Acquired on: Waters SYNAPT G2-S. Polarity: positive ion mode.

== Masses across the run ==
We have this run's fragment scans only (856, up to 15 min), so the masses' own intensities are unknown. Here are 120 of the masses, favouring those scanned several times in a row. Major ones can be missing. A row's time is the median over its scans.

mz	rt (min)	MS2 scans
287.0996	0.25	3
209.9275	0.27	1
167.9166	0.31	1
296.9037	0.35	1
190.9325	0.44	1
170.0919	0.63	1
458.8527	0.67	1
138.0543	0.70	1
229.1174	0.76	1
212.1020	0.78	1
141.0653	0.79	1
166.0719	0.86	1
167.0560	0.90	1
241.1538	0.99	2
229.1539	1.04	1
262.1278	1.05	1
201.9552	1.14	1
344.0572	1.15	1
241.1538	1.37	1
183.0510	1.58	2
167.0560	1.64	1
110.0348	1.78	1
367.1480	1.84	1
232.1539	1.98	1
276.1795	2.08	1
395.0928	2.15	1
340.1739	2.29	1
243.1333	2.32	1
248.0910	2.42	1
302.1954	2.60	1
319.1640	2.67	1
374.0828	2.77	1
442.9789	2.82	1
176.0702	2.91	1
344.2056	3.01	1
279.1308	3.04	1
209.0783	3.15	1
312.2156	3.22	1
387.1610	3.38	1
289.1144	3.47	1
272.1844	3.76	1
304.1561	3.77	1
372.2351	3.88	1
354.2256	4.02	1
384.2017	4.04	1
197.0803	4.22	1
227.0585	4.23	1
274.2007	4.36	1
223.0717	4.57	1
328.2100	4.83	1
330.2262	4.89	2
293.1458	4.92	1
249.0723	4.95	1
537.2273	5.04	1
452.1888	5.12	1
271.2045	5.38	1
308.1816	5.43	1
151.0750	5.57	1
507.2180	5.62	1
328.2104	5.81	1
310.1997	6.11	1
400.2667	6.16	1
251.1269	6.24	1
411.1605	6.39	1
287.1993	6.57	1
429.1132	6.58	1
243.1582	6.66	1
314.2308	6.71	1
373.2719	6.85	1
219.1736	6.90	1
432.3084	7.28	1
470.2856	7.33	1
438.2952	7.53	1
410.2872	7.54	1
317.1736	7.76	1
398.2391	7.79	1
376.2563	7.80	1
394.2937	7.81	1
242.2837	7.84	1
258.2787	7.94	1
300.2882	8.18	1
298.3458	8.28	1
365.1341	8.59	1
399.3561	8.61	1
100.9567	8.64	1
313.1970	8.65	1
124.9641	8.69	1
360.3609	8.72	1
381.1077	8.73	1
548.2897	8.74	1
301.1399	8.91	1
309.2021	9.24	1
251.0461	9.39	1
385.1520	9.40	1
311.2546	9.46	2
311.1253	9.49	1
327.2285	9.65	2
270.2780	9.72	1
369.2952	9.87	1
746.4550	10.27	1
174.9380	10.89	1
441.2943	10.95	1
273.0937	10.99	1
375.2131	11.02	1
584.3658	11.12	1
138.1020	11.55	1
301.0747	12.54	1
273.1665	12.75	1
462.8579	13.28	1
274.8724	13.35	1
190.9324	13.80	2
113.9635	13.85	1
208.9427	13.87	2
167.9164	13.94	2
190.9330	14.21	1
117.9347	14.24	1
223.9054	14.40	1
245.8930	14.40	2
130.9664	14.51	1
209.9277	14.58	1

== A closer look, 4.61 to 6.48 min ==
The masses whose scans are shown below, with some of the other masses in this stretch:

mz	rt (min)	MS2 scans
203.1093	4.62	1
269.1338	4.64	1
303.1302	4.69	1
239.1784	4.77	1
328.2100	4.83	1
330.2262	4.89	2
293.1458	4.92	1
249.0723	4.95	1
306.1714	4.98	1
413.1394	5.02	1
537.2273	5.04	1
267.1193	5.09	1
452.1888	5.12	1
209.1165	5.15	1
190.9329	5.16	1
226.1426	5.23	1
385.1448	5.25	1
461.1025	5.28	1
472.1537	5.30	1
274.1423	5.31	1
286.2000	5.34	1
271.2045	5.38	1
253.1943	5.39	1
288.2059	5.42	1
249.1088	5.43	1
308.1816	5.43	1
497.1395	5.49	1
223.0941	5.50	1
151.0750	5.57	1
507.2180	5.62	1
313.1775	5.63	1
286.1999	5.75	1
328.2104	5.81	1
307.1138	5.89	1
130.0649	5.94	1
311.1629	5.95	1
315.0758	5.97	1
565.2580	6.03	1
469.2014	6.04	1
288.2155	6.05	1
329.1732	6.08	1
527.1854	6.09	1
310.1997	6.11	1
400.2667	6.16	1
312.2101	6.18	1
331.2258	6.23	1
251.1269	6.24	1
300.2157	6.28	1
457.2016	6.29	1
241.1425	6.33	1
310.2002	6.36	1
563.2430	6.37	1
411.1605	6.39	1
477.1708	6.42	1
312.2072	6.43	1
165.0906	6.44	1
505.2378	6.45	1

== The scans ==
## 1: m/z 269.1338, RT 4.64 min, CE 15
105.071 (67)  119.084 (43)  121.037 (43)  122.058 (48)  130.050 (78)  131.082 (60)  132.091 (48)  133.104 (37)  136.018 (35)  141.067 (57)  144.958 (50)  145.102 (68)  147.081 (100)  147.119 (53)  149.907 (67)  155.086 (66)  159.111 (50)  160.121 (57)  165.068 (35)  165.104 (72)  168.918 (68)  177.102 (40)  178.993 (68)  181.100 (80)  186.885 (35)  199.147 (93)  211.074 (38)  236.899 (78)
Fragments with one fitting formula: 145.102 C11H13+, 105.071 C8H9+. No confident formula. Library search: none. The spectrum may be mixed.

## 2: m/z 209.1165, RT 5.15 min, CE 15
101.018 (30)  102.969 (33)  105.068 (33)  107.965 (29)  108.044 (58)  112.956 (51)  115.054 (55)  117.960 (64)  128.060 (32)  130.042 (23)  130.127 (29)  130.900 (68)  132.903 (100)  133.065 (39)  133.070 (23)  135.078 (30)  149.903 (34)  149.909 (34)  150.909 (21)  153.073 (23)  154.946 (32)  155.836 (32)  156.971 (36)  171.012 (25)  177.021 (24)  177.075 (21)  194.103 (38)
Tentative composition C12H17O3+. This scan alone may not settle the call. Some main peaks are unassigned, so the spectrum may be mixed. The spectrum may be mixed.

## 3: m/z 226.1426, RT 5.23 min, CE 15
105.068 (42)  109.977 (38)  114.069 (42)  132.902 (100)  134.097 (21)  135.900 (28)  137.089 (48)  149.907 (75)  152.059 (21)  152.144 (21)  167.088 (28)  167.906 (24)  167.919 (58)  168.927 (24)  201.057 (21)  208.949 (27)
Mass differences fit C2H2O3 to 152.144. Tentative composition C12H20NO3+. This scan alone may not settle the call. Some main peaks are unassigned, so the spectrum may be mixed.

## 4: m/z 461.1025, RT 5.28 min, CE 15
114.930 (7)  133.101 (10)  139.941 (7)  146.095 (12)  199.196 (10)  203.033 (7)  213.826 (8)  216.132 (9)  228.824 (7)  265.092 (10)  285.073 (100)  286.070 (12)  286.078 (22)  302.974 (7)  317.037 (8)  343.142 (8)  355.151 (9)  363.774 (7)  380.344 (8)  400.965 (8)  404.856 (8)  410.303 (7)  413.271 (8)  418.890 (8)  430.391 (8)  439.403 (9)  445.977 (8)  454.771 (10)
Mass differences fit C6H8O6 to 285.073. Fragments with one fitting formula: 133.101 C10H13+. No confident formula. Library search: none.

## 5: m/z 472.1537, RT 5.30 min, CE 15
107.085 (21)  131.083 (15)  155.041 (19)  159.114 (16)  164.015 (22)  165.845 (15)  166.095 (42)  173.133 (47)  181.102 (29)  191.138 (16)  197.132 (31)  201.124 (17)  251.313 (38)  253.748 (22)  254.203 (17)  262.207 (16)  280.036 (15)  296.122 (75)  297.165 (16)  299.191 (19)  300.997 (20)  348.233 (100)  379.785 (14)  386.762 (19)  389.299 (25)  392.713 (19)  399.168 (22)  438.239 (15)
Mass differences fit C6H8O6 to 296.122. Fragments with one fitting formula: 173.133 C13H17+. No confident formula. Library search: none.

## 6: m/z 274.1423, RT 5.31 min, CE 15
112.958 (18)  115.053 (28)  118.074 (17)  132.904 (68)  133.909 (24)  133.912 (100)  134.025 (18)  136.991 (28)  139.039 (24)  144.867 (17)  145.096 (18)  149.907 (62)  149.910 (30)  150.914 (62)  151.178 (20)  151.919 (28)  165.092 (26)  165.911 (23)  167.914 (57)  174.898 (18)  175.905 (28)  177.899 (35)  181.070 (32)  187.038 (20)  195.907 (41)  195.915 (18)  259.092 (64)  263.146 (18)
Tentative composition C16H20NO3+. May be an in-source fragment. Some main peaks are unassigned, so the spectrum may be mixed.

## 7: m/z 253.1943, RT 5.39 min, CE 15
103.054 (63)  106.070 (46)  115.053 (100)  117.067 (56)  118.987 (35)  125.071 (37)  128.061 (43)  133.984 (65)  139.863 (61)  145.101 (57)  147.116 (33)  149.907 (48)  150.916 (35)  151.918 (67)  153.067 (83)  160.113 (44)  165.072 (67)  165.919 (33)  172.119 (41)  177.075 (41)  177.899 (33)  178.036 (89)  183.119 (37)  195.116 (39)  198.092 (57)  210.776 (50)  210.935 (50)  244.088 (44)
Tentative composition C19H25+. May be an in-source fragment. Some main peaks are unassigned, so the spectrum may be mixed.

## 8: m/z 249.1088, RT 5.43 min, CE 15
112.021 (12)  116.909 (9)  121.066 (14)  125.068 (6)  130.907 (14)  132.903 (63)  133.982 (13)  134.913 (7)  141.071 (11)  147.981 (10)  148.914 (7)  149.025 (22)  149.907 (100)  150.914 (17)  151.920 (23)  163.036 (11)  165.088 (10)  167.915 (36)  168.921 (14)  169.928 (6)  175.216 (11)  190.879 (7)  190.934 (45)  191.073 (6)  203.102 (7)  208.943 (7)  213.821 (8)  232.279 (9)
Fragments with one fitting formula: 141.071 C11H9+, 121.066 C8H9O+. No confident formula. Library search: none.

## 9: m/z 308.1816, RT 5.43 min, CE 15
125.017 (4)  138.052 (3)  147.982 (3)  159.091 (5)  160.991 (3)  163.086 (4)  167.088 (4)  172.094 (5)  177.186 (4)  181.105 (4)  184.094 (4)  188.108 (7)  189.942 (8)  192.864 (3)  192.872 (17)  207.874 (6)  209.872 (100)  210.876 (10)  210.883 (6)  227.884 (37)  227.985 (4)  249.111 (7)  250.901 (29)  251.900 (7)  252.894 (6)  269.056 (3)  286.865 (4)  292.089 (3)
Tentative composition C15H27NNaO4+. This ion alone may not settle the call. Some main peaks are unassigned, so the spectrum may be mixed.

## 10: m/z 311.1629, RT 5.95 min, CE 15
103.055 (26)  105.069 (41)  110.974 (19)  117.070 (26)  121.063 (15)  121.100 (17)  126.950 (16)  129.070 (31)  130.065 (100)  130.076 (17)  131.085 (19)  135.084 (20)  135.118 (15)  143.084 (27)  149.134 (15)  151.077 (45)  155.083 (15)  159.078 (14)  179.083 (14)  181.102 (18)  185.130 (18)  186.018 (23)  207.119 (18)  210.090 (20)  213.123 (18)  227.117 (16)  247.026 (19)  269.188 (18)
Ion formula C20H23O3+; adduct and structure open. This scan alone may not settle the call. Some main peaks are unassigned, so the spectrum may be mixed.

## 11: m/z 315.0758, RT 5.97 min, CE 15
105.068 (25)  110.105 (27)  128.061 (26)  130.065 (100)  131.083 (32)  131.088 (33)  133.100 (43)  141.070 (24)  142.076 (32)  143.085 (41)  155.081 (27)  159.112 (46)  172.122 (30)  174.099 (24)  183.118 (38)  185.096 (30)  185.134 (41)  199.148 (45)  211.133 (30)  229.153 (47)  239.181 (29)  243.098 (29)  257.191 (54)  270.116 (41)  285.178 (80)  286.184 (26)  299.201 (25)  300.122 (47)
Fragments with one fitting formula: 141.070 C11H9+, 130.065 C9H8N+. No confident formula. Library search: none.

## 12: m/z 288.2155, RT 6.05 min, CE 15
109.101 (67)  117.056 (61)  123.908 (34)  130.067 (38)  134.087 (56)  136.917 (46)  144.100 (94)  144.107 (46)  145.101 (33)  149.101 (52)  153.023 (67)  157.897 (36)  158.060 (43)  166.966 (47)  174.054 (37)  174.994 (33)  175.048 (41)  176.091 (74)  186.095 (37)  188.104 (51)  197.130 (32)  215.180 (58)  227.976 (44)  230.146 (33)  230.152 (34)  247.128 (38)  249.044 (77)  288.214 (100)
Tentative composition C15H30NO4+. This scan alone may not settle the call. Some main peaks are unassigned, so the spectrum may be mixed.

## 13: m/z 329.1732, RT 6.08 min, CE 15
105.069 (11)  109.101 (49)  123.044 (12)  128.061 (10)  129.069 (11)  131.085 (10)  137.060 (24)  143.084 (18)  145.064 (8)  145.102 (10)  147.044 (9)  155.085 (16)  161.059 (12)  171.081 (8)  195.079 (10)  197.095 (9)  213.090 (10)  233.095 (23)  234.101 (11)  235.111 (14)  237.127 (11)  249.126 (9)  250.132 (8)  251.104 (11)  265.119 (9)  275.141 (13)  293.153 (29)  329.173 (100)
Mass differences fit 2 H2O to 293.153, 3 H2O to 275.141. C20H25O4+; most likely C20H24O4 as [M+H]+. No structure assigned.

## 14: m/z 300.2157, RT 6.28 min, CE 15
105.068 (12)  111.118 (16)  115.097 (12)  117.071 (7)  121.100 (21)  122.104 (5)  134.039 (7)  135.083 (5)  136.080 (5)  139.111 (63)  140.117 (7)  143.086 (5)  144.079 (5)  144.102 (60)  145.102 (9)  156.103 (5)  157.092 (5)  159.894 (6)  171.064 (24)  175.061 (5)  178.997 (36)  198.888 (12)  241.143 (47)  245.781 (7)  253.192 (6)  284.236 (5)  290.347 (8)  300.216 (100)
Ion formula C16H30NO4+; adduct and structure open. Likely class: Fatty Acyls.

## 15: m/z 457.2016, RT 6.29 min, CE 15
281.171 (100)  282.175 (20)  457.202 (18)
Likely metal adduct ion.

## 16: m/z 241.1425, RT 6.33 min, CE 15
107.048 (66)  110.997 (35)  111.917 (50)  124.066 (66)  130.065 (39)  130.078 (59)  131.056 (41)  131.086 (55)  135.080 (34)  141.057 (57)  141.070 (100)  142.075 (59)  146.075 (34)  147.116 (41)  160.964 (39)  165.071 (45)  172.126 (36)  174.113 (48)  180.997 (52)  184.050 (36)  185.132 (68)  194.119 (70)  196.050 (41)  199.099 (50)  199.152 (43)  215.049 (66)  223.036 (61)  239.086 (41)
Fragments with one fitting formula: 130.065 C9H8N+. No confident formula. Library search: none.

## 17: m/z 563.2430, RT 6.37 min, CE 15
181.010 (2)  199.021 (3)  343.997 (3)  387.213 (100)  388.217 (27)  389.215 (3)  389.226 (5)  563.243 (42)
C27H40NaO11+; most likely C27H40O11 as [M+Na]+. No structure assigned.
Chance of each structure for C27H40O11 [M+Na]+: 0.16 Tetrahydroaldosterone-3-glucuronide, CC12CCC(OC3OC(C(=O)O)C(O)C(O)C3O)CC1CCC1C2C2CC3(C(O)O2)C(C(=O)CO)CCC13 | 0.12 CC12CCC(O)CC1CCC1C2C(=O)CC2(C)C1CCC2(O)C(=O)COC1OC(C(=O)O)C(O)C(O)C1O | 0.72 not listed

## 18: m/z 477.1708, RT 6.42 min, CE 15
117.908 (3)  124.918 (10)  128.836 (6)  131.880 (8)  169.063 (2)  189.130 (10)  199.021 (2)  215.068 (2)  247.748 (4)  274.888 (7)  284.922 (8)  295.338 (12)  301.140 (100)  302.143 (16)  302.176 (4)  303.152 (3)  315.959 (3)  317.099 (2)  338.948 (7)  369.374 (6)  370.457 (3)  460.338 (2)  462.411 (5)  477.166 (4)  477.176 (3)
Mass differences fit C6H8O6 to 301.140. C22H30NaO10+; most likely C22H30O10 as [M+Na]+. No structure assigned. This scan alone may not settle the call.

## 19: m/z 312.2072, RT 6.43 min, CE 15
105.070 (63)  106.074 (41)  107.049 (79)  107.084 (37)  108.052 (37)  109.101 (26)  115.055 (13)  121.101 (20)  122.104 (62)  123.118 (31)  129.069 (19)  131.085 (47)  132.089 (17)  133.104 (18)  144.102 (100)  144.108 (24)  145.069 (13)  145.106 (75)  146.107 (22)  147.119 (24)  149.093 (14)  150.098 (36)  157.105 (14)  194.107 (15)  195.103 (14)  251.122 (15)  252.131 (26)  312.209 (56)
Fragments with one fitting formula: 123.118 C9H15+, 121.101 C9H13+, 115.055 C9H7+, 105.070 C8H9+. No confident formula. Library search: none.

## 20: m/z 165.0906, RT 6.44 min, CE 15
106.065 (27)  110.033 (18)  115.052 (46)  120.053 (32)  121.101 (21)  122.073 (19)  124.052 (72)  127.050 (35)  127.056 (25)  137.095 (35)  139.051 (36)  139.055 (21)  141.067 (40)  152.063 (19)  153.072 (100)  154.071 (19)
Mass differences fit CO to 137.095, CO2 to 121.101. Tentative composition C10H13O2+.

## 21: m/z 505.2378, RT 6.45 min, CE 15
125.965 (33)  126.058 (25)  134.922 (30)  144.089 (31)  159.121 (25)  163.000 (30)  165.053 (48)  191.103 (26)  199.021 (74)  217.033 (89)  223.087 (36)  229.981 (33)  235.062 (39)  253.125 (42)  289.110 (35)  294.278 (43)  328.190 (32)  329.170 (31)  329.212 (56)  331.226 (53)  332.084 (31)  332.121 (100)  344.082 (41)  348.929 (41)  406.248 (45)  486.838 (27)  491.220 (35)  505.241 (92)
Tentative composition C25H38NaO9+. This scan alone may not settle the call.

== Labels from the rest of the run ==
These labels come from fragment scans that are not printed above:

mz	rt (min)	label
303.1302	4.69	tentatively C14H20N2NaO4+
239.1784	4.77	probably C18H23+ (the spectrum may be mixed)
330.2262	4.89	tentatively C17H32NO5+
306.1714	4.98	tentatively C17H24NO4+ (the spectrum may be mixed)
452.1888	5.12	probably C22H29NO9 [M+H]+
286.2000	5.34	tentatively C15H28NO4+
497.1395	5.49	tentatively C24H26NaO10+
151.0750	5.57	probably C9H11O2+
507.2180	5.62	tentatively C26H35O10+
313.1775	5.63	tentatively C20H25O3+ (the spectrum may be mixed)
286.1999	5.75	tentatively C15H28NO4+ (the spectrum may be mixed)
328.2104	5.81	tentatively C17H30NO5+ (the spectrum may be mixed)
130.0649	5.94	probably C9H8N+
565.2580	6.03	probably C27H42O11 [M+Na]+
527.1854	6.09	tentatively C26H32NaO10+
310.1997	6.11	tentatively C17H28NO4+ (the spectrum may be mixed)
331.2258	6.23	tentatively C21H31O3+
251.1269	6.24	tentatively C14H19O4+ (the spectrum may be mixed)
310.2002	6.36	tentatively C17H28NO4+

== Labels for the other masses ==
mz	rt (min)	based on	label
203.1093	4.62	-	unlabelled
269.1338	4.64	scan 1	unlabelled
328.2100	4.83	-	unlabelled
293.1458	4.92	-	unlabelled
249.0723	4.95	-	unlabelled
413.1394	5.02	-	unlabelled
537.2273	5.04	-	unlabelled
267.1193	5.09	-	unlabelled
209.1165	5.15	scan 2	tentatively C12H17O3+ (the spectrum may be mixed)
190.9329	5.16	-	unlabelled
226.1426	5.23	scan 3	tentatively C12H20NO3+ (the spectrum may be mixed)
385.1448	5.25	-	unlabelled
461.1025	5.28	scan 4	unlabelled
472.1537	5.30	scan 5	unlabelled
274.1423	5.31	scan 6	tentatively C16H20NO3+ (the spectrum may be mixed)
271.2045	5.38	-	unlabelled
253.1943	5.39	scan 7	tentatively C19H25+ (the spectrum may be mixed)
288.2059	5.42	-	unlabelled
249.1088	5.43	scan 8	unlabelled
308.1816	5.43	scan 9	tentatively C15H27NNaO4+ (the spectrum may be mixed)
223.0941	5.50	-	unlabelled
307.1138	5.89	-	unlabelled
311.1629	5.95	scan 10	probably C20H23O3+ (the spectrum may be mixed)
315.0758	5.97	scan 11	unlabelled
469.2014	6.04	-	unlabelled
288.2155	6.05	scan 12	tentatively C15H30NO4+ (the spectrum may be mixed)
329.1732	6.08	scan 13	probably C20H24O4 [M+H]+
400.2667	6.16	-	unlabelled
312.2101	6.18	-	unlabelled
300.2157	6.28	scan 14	C16H30NO4+
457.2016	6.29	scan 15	probably a metal adduct ion
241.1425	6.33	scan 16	unlabelled
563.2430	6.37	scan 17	probably C27H40O11 [M+Na]+
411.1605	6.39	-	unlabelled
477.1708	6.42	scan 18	probably C22H30O10 [M+Na]+
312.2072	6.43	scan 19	unlabelled
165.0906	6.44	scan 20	tentatively C10H13O2+
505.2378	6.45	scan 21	tentatively C25H38NaO9+